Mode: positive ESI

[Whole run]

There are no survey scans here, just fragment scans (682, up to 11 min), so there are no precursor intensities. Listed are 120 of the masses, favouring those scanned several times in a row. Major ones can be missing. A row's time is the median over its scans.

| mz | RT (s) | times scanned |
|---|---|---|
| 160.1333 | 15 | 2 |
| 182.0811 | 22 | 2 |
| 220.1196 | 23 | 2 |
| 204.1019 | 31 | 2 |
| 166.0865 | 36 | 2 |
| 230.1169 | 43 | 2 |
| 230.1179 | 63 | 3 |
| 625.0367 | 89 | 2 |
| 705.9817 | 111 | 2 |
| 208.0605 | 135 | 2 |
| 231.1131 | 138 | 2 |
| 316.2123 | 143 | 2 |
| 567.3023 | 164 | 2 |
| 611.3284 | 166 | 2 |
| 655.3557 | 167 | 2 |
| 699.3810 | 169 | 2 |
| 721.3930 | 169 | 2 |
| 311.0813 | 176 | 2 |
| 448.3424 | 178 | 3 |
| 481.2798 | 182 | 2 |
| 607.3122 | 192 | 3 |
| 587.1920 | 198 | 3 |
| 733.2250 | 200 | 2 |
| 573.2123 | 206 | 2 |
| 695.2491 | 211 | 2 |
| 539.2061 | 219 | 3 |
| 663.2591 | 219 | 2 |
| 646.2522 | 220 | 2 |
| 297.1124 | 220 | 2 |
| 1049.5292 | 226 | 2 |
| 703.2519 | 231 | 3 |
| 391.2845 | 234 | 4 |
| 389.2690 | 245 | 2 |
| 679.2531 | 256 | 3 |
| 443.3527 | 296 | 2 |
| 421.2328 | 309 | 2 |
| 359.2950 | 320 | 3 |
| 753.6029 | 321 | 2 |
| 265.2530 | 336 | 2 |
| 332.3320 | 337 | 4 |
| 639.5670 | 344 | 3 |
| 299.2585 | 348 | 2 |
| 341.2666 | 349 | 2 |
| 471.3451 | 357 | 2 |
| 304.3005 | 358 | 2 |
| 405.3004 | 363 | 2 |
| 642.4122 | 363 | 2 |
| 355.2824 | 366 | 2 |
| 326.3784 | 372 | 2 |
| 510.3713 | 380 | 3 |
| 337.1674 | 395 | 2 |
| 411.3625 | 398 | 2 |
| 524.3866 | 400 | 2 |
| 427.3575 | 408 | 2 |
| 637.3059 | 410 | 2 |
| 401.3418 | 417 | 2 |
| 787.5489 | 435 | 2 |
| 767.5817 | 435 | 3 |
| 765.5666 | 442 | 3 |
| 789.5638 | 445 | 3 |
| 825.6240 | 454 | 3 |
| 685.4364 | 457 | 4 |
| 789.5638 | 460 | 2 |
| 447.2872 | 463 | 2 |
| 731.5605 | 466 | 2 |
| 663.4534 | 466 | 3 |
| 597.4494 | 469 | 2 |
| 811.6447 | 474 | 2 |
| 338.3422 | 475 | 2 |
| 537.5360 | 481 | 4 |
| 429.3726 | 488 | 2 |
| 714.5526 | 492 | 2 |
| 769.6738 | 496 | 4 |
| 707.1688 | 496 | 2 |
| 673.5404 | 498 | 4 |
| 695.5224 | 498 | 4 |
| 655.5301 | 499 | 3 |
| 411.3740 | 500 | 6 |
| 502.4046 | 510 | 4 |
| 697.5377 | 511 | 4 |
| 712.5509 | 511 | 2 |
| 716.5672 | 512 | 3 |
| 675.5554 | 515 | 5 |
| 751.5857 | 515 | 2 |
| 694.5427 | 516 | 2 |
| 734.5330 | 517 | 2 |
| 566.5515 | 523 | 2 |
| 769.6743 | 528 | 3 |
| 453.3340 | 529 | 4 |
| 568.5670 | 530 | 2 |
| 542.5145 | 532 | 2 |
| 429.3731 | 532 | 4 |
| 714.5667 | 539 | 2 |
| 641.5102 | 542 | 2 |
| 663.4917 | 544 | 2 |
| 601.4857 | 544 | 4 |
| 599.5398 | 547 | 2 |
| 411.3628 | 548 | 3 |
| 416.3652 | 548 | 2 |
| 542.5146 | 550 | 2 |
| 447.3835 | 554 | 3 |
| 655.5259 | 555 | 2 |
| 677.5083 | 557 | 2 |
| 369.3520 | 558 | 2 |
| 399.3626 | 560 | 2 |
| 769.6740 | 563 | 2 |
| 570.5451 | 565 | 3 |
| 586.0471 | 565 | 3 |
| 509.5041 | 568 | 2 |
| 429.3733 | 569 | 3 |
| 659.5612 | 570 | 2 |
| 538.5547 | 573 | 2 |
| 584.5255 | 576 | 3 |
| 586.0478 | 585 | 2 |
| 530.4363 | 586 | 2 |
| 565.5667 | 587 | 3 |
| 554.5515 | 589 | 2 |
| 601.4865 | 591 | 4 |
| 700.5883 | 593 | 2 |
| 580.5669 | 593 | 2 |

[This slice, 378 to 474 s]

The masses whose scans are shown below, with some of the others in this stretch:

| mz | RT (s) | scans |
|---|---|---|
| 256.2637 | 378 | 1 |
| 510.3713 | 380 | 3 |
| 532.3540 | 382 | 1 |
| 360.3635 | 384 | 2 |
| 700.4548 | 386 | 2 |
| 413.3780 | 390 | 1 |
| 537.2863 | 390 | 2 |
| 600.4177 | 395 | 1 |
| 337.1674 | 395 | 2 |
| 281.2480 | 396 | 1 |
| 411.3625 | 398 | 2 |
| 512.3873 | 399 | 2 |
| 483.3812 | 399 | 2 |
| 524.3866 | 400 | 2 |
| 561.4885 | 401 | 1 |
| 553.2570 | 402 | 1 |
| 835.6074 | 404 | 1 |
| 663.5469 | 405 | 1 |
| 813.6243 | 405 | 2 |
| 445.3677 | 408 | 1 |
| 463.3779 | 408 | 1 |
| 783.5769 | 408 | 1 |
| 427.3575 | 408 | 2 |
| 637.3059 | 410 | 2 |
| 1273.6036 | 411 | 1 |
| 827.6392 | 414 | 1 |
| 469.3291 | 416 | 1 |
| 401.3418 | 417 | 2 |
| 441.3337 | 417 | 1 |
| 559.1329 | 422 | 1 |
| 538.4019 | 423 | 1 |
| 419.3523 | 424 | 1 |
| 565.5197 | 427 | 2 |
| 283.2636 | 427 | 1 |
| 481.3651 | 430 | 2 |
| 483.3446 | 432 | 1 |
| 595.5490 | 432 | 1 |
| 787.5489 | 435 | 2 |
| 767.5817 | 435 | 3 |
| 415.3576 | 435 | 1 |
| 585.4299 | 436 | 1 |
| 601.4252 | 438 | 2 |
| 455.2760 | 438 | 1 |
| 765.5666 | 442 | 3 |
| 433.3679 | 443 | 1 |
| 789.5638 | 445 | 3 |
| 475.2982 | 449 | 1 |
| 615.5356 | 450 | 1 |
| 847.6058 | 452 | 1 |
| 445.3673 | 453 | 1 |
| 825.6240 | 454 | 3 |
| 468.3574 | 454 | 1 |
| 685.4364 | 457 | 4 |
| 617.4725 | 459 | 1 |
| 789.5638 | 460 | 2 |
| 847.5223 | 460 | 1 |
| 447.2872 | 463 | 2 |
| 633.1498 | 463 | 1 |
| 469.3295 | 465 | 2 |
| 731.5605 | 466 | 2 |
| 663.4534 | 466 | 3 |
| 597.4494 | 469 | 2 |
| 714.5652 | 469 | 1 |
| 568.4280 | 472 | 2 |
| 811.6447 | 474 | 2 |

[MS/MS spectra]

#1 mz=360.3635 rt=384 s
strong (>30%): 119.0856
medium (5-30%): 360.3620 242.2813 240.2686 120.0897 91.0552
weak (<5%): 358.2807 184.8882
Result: Tentatively (4-ethylphenyl)methyl-dimethyl-tetradecylazanium, CCCCCCCCCCCCCC[N+](C)(C)Cc1ccc(CC)cc1 or a related isomer (C25H46N, [M]+). Confidence 0.61. Likely class: Benzene and substituted derivatives.
Assigned peaks: 91.0552: C7H7+; 119.0856: C9H11+; 240.2686: C16H34N+; 360.3620: C25H46N+ (precursor)

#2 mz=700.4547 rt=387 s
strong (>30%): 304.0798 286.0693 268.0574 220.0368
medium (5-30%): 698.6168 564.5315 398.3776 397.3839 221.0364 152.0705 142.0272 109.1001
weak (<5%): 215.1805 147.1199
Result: Ranked ion formulas (unconfirmed): C37H67NO9P+, score 0.56. Top candidate: [M+H]+ of C37H66NO9P. If C37H67NO9P+: fragments: 398.3776 C28H48N+, 397.3839 C29H49+, 304.0798 C8H19NO9P+, 286.0693 C8H17NO8P+, 268.0574 C8H15NO7P+, 221.0364 C11H10O3P+, 220.0368 C7H11NO5P+, 215.1805 C16H23+, 152.0705 C8H10NO2+, 142.0272 C2H9NO4P+.

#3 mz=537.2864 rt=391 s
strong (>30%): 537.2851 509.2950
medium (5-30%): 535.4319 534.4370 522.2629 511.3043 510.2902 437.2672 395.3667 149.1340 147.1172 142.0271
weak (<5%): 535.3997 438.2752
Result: By mass alone: 147.1172 C11H15+.

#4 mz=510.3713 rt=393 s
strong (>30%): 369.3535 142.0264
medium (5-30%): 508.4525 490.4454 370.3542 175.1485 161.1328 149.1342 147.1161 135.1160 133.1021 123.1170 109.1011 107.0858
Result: [M+H]+ of C29H52NO4P; probably CC(C)CCCC(C)C1CCC2C3CC=C4CC(OP(=O)(O)OCCN)CCC4(C)C3CCC12C or a near isomer. Confidence 0.73. Likely class: Steroids and steroid derivatives.
Assigned peaks: 107.0858: C8H11+; 109.1011: C8H13+; 123.1170: C9H15+; 133.1021: C10H13+; 142.0264: C2H9NO4P+; 147.1161: C11H15+; 161.1328: C12H17+; 175.1485: C13H19+; 369.3535: C27H45+
Ranked candidates for C29H52NO4P [M+H]+: CC(C)CCCC(C)C1CCC2C3CC=C4CC(OP(=O)(O)OCCN)CCC4(C)C3CCC12C: 0.34; something else: 0.66

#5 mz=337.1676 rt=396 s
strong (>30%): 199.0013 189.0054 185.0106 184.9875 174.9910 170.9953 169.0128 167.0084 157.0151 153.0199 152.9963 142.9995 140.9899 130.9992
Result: Reads as metal adduct ion. Confidence 0.71.

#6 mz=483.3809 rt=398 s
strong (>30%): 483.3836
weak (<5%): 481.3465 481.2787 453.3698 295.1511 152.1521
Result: Ion formula probably C30H52NaO3+.

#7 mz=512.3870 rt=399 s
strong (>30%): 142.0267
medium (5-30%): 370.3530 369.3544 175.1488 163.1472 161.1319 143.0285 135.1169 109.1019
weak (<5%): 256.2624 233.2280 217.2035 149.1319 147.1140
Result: C29H55NO4P+; most likely C29H54NO4P as [M+H]+. No structure assigned. Confidence 0.78. Likely class: Steroids and steroid derivatives.
Assigned peaks: 109.1019: C8H13+; 135.1169: C10H15+; 142.0267: C2H9NO4P+; 149.1319: C11H17+; 161.1319: C12H17+; 175.1488: C13H19+
Ranked candidates for C29H54NO4P [M+H]+: CC(C)CCCC(C)C1CCC2C3CCC4CC(OP(=O)(O)OCCN)CCC4(C)C3CCC12C (in silico): 0.16; something else: 0.84

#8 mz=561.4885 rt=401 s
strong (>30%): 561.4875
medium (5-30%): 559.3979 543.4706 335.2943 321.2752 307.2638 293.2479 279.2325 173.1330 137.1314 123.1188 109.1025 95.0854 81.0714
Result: Ion formula probably C36H65O4+.

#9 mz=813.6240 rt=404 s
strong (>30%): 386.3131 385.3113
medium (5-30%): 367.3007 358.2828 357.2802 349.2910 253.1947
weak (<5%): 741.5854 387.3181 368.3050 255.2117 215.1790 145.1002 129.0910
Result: Ion formula probably C50H85O8+. Confidence 0.67. Likely class: Steroids and steroid derivatives.
Assigned peaks: 253.1947: C19H25+; 357.2802: C24H37O2+; 367.3007: C26H39O+; 385.3113: C26H41O2+; 741.5854: C50H77O4+

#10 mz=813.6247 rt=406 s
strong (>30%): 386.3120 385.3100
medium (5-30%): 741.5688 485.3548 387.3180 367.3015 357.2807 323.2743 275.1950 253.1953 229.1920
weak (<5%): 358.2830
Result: Ion formula probably C50H85O8+. Confidence 0.67.
Assigned peaks: 253.1953: C19H25+; 323.2743: C24H35+; 357.2807: C24H37O2+; 367.3015: C26H39O+; 385.3100: C26H41O2+; 741.5688: C46H77O7+ loss of C4H8O

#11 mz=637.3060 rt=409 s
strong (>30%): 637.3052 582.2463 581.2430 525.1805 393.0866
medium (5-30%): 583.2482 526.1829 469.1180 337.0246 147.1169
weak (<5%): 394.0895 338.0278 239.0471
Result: Ion formula probably C33H51O8P2+. Confidence 0.58.
Assigned peaks: 147.1169: C11H15+; 337.0246: C11H15O8P2+; 393.0866: C15H23O8P2+; 469.1180: C21H27O8P2+; 525.1805: C25H35O8P2+; 581.2430: C29H43O8P2+ loss of C4H8; 637.3052: C33H51O8P2+ (precursor)
Ranked candidates for C33H50O8P2 [M+H]+: CC(C)(C)c1ccc(OP2(=O)OCC3(CO2)COP(=O)(Oc2ccc(C(C)(C)C)cc2C(C)(C)C)OC3)c(C(C)(C)C)c1: 0.47; something else: 0.53

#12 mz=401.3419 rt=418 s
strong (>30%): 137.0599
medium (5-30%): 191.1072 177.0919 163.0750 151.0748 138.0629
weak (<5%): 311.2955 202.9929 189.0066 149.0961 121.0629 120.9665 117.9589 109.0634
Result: The ion is C27H45O2+. Confidence 0.99. Likely class: Prenol lipids.
Assigned peaks: 137.0599: C8H9O2+; 151.0748: C9H11O2+; 163.0750: C10H11O2+; 177.0919: C11H13O2+; 191.1072: C12H15O2+; 311.2955: C20H39O2+ loss of C7H6

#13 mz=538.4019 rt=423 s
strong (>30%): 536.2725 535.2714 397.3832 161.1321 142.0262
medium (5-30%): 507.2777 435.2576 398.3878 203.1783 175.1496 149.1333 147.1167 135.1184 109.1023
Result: The ion is C31H57NO4P+.

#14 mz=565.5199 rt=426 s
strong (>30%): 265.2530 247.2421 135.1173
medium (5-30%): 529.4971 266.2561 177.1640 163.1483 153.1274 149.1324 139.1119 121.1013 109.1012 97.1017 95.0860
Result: The ion is C36H69O4+. Confidence 1.00.
Assigned peaks: 95.0860: C7H11+; 97.1017: C7H13+; 109.1012: C8H13+; 121.1013: C9H13+; 135.1173: C10H15+; 139.1119: C9H15O+; 149.1324: C11H17+; 153.1274: C10H17O+; 163.1483: C12H19+; 177.1640: C13H21+; 247.2421: C18H31+; 265.2530: C18H33O+; 529.4971: C36H65O2+ loss of 2 H2O

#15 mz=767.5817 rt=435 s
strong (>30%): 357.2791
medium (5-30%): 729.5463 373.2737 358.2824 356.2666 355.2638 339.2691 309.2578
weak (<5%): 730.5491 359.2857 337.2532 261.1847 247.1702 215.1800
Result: C48H79O7+; most likely C48H78O7 as [M+H]+. No structure assigned. Confidence 0.88. Likely class: Steroids and steroid derivatives.
Assigned peaks: 309.2578: C23H33+; 337.2532: C24H33O+; 339.2691: C24H35O+; 355.2638: C24H35O2+; 357.2791: C24H37O2+; 373.2737: C24H37O3+
Ranked candidates for C48H78O7 [M+H]+: CC(CCC(=O)OC1CCC2(C)C(C1)CC(O)C1C2CCC2(C)C(C(C)CCC(=O)O)CCC12)C1CCC2C3C(O)CC4CC(O)CCC4(C)C3CCC12C: 0.12; CC(CCC(=O)OC1CCC2(C)C(CCC3C2CC(O)C2(C)C(C(C)CCC(=O)O)CCC32)C1)C1CCC2C3CCC4CC(O)CCC4(C)C3CC(O)C12C: 0.08; CC(CCC(=O)O)C1CCC2C3C(O)CC4CC(OC(=O)CCC(C)C5CCC6C7CCC8CC(O)CCC8(C)C7CC(O)C56C)CCC4(C)C3CCC12C: 0.03; CC(CCC(=O)OC1CCC2(C)C(C1)CC(O)C1C2CCC2(C)C(C(C)CCC(=O)O)CCC12)C1CCC2C3CC(O)C4CC(O)CCC4(C)C3CCC12C: 0.03; CC(CCC(=O)OC1CC2CC(O)CCC2(C)C2CCC3(C)C(C(C)CCC(=O)O)CCC3C12)C1CCC2C3C(O)CC4CC(O)CCC4(C)C3CCC12C: 0.03; something else: 0.71

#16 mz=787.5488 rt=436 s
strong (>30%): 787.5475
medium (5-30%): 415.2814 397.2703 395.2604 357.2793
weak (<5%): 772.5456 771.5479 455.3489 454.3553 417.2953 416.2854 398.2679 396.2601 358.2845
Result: Ion formula probably C48H76NaO7+. Another ion of the same compound would help confirm this.

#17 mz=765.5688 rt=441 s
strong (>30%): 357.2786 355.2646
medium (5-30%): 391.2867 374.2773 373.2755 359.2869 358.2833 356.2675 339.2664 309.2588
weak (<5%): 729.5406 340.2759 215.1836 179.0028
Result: C48H77O7+; most likely C48H76O7 as [M+H]+. No structure assigned. A better scan would help confirm this. Confidence 0.70.
Assigned peaks: 309.2588: C23H33+; 355.2646: C24H35O2+; 357.2786: C24H37O2+; 373.2755: C24H37O3+
Ranked candidates: CC(CCC(=O)OC1CCC2(C)C(C1)CC(O)C1C2CCC2(C)C(C(C)CCC(=O)O)CCC12)C1CCC2C3C(=O)CC4CC(O)CCC4(C)C3CCC12C as [M+H]+: 0.16; CC(CCC(=O)O)C1CCC2C3C(O)CC4CC(OC(=O)CCC(C)C5CCC6C7C(O)CC8CC(O)CCC8(C)C7CC(O)C56C)CCC4(C)C3CCC12C as [M+H-H2O]+: 0.06; something else: 0.78

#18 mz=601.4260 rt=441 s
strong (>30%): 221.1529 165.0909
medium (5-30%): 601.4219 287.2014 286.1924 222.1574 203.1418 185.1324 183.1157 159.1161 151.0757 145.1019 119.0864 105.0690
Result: The ion is C40H57O4+. Confidence 1.00. Likely class: Prenol lipids.
Assigned peaks: 119.0864: C9H11+; 145.1019: C11H13+; 151.0757: C9H11O2+; 159.1161: C12H15+; 165.0909: C10H13O2+; 185.1324: C14H17+; 221.1529: C14H21O2+; 287.2014: C19H27O2+; 601.4219: C40H57O4+ (precursor)

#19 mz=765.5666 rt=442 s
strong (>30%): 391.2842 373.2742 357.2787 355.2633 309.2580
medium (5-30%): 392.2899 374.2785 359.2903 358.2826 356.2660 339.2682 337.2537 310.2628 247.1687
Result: Ion formula probably C48H77O7+. Confidence 0.76.
Assigned peaks: 247.1687: C16H23O2+; 309.2580: C23H33+; 337.2537: C24H33O+; 339.2682: C24H35O+; 355.2633: C24H35O2+; 357.2787: C24H37O2+; 373.2742: C24H37O3+; 391.2842: C24H39O4+

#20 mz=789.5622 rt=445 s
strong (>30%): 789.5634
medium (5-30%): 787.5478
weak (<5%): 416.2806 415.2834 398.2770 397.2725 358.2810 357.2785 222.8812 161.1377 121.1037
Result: Ion formula probably C48H78NaO7+.

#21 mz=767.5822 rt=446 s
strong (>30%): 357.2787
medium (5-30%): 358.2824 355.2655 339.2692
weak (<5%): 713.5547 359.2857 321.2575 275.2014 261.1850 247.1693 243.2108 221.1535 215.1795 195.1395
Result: C48H79O7+; most likely C48H78O7 as [M+H]+. No structure assigned. Confidence 0.90. Likely class: Steroids and steroid derivatives.
Assigned peaks: 339.2692: C24H35O+; 357.2787: C24H37O2+
Ranked candidates for C48H78O7 [M+H]+: CC(CCC(=O)OC1CCC2(C)C(C1)CC(O)C1C2CCC2(C)C(C(C)CCC(=O)O)CCC12)C1CCC2C3C(O)CC4CC(O)CCC4(C)C3CCC12C: 0.12; CC(CCC(=O)OC1CCC2(C)C(CCC3C2CC(O)C2(C)C(C(C)CCC(=O)O)CCC32)C1)C1CCC2C3CCC4CC(O)CCC4(C)C3CC(O)C12C: 0.08; CC(CCC(=O)O)C1CCC2C3C(O)CC4CC(OC(=O)CCC(C)C5CCC6C7CCC8CC(O)CCC8(C)C7CC(O)C56C)CCC4(C)C3CCC12C: 0.03; CC(CCC(=O)OC1CCC2(C)C(C1)CC(O)C1C2CCC2(C)C(C(C)CCC(=O)O)CCC12)C1CCC2C3CC(O)C4CC(O)CCC4(C)C3CCC12C: 0.03; CC(CCC(=O)OC1CC2CC(O)CCC2(C)C2CCC3(C)C(C(C)CCC(=O)O)CCC3C12)C1CCC2C3C(O)CC4CC(O)CCC4(C)C3CCC12C: 0.03; something else: 0.71

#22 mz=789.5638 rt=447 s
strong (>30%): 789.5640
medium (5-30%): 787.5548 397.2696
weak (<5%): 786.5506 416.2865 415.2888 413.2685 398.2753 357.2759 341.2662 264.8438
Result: Ion formula probably C48H78NaO7+.

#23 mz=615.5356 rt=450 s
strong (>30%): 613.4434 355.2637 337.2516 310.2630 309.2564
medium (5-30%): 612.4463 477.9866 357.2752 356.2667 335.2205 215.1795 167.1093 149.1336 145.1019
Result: Ion formula probably C40H71O4+.

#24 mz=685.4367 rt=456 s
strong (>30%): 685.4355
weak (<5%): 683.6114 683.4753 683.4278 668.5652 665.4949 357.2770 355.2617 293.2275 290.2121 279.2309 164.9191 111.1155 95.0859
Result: The ion is C42H63NaO4P+. Another ion of the same compound would help confirm this.

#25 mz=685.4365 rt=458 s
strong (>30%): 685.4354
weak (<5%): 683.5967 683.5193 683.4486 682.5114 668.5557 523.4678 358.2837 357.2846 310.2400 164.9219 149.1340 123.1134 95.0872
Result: The ion is C42H63NaO4P+. Another ion of the same compound would help confirm this.

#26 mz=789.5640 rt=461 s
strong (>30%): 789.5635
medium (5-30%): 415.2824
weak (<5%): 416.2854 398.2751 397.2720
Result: [M+Na]+ of C48H78O7; probably CC(CCC(=O)O)C1CCC2C3C(O)CC4CC(OC(=O)CCC(C)C5CCC6C7CCC8CC(O)CCC8(C)C7CC(O)C56C)CCC4(C)C3CCC12C or a near isomer. Confidence 0.84. Likely class: Steroids and steroid derivatives.
Assigned peaks: 397.2720: C24H38NaO3+; 415.2824: C24H40NaO4+; 789.5635: C48H78NaO7+ (precursor)
Ranked candidates for C48H78O7 [M+Na]+: CC(CCC(=O)O)C1CCC2C3C(O)CC4CC(OC(=O)CCC(C)C5CCC6C7CCC8CC(O)CCC8(C)C7CC(O)C56C)CCC4(C)C3CCC12C: 0.18; CC(CCC(=O)OC1CCC2(C)C(CCC3C2CC(O)C2(C)C(C(C)CCC(=O)O)CCC32)C1)C1CCC2C3CCC4CC(O)CCC4(C)C3CC(O)C12C: 0.10; CC(CCC(=O)OC1CCC2(C)C(C1)CC(O)C1C2CCC2(C)C(C(C)CCC(=O)O)CCC12)C1CCC2C3C(O)CC4CC(O)CCC4(C)C3CCC12C: 0.07; CC(CCC(=O)OC1CC2CC(O)CCC2(C)C2CCC3(C)C(C(C)CCC(=O)O)CCC3C12)C1CCC2C3C(O)CC4CC(O)CCC4(C)C3CCC12C: 0.04; CC(CCC(=O)OC1CCC2(C)C(CCC3C2CC(O)C2(C)C(C(C)CCC(=O)O)CCC32)C1)C1CCC2C3C(O)CC4CC(O)CCC4(C)C3CCC12C: 0.03; something else: 0.58

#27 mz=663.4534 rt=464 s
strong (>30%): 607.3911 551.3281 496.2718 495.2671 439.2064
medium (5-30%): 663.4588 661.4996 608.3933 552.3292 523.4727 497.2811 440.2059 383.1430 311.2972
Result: Putatively Tris(2,4-di-tert-butylphenyl)phosphate (C42H63O4P, [M+H]+): CC(C)(C)c1ccc(OP(=O)(Oc2ccc(C(C)(C)C)cc2C(C)(C)C)Oc2ccc(C(C)(C)C)cc2C(C)(C)C)c(C(C)(C)C)c1.
Assigned peaks: 495.2671: C30H40O4P+; 551.3281: C34H48O4P+; 607.3911: C38H56O4P+ loss of C4H8; 663.4588: C42H64O4P+ (precursor)

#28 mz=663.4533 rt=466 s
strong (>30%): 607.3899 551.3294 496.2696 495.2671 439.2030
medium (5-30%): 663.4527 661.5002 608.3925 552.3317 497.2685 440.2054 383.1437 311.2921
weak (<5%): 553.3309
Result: Level 2: Tris(2,4-di-tert-butylphenyl)phosphate | C42H63O4P | [M+H]+ | CC(C)(C)c1ccc(OP(=O)(Oc2ccc(C(C)(C)C)cc2C(C)(C)C)Oc2ccc(C(C)(C)C)cc2C(C)(C)C)c(C(C)(C)C)c1 A positional isomer or stereoisomer could give the same spectrum. Belongs to Organic acids and derivatives > Organic phosphoric acids and derivatives.
Assigned peaks: 439.2030: C26H32O4P+; 495.2671: C30H40O4P+; 551.3294: C34H48O4P+; 607.3899: C38H56O4P+ loss of C4H8; 663.4527: C42H64O4P+ (precursor)

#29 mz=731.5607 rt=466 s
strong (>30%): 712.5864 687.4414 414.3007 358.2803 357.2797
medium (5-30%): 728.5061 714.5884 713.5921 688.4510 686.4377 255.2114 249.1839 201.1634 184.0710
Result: C48H75O5+; most likely C48H74O5 as [M+H]+. No structure assigned. Some main peaks are unassigned, so the spectrum may be mixed.

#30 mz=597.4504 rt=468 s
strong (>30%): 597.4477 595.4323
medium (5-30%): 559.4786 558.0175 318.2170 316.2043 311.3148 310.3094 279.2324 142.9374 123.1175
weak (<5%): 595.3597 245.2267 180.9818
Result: Ion formula probably C33H61N2O7+. A better scan would help confirm this.

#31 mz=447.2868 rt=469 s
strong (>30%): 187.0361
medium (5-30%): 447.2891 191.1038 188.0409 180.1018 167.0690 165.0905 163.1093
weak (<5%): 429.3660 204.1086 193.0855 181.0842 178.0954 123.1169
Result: C28H40NaO3+; most likely C28H40O3 as [M+Na]+. No structure assigned. Confidence 0.91.
Assigned peaks: 163.1093: C9H16NaO+; 165.0905: C10H13O2+; 167.0690: C7H12NaO3+; 187.0361: C9H8NaO3+; 191.1038: C10H16NaO2+; 447.2891: C28H40NaO3+ (precursor)

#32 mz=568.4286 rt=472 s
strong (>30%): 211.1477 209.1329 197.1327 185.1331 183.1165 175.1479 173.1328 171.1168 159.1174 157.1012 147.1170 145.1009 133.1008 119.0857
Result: Ranked ion formulas (unconfirmed): C36H59NO2P+, score 0.14. By mass alone: 173.1328 C13H17+, 171.1168 C13H15+, 159.1174 C12H15+, 157.1012 C12H13+, 147.1170 C11H15+, 145.1009 C11H13+, 133.1008 C10H13+, 119.0857 C9H11+.

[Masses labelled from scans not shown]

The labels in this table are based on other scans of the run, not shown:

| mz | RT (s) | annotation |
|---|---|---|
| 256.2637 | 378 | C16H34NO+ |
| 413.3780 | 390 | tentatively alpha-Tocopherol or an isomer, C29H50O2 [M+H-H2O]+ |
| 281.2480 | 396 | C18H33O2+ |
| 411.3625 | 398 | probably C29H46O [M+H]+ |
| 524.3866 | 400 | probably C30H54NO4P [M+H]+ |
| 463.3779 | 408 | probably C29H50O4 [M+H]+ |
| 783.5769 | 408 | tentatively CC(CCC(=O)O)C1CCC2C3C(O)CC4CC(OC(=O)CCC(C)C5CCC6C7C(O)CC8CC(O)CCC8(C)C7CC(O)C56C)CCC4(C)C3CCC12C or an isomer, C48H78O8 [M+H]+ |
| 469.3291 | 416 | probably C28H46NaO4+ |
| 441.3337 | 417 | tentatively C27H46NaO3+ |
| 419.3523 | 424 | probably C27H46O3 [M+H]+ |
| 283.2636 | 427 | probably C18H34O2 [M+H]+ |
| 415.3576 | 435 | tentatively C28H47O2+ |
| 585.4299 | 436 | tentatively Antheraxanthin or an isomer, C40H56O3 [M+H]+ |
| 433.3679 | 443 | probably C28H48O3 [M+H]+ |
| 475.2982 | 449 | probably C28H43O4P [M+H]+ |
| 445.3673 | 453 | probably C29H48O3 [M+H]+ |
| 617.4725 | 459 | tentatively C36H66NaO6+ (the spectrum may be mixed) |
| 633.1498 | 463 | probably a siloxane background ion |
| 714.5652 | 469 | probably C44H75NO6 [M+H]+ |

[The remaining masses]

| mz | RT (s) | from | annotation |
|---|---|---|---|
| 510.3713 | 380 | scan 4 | likely CC(C)CCCC(C)C1CCC2C3CC=C4CC(OP(=O)(O)OCCN)CCC4(C)C3CCC12C or an isomer, C29H52NO4P [M+H]+ |
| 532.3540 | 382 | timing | probably [M+Na]+ of the molecule that gives 510.3713 (C29H52NO4P) |
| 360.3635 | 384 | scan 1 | tentatively (4-ethylphenyl)methyl-dimethyl-tetradecylazanium or an isomer, C25H46N [M]+, usually a lab contaminant |
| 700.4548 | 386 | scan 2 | unlabelled |
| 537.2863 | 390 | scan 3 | unlabelled |
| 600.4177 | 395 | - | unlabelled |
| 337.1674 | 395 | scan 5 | probably a metal adduct ion |
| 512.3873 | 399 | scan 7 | probably C29H54NO4P [M+H]+ |
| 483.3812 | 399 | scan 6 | tentatively C30H52NaO3+ |
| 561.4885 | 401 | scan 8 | tentatively C36H65O4+ |
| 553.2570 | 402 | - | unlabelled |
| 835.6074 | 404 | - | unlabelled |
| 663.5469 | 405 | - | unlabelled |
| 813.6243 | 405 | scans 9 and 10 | tentatively C50H85O8+ |
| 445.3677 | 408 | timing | probably [M+H-H2O]+ of the molecule that gives 463.3779 (C29H50O4) |
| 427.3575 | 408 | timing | probably [M+H-2H2O]+ of the molecule that gives 463.3779 (C29H50O4) |
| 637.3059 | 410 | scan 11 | tentatively C33H51O8P2+ |
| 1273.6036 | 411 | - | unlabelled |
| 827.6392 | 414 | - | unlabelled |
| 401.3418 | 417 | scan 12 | C27H45O2+ |
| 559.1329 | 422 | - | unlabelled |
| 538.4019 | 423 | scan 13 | probably C31H57NO4P+ |
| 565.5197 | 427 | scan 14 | C36H69O4+ |
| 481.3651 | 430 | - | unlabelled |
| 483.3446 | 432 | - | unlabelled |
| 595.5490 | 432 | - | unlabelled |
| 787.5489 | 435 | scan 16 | tentatively C48H76NaO7+ |
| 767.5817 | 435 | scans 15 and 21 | probably C48H78O7 [M+H]+ |
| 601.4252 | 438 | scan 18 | C40H57O4+ |
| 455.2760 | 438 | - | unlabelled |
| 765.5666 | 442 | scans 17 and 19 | probably C48H76O7 [M+H]+ |
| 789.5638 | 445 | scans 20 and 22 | tentatively C48H78NaO7+ |
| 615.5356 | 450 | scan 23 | tentatively C40H71O4+ |
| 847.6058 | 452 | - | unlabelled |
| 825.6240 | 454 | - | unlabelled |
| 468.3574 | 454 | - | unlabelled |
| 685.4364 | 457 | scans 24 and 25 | probably C42H63NaO4P+ |
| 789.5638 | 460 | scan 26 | likely CC(CCC(=O)O)C1CCC2C3C(O)CC4CC(OC(=O)CCC(C)C5CCC6C7CCC8CC(O)CCC8(C)C7CC(O)C56C)CCC4(C)C3CCC12C or an isomer, C48H78O7 [M+Na]+ |
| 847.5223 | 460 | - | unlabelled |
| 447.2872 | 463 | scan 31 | probably C28H40O3 [M+Na]+ |
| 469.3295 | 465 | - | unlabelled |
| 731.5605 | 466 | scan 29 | probably C48H74O5 [M+H]+ (the spectrum may be mixed) |
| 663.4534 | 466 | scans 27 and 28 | putatively Tris(2,4-di-tert-butylphenyl)phosphate, C42H63O4P [M+H]+, usually a lab contaminant |
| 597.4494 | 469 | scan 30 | tentatively C33H61N2O7+ |
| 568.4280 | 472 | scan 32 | unlabelled |
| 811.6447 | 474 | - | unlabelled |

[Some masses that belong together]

- At 380 s, 2 masses probably come from one molecule, likely CC(C)CCCC(C)C1CCC2C3CC=C4CC(OP(=O)(O)OCCN)CCC4(C)C3CCC12C or an isomer (C29H52NO4P): 510.3713 [M+H]+ and 532.3540 [M+Na]+.
- At 408 s, 3 masses probably come from one molecule, C29H50O4: 463.3779 [M+H]+, 445.3677 [M+H-H2O]+ and 427.3575 [M+H-2H2O]+.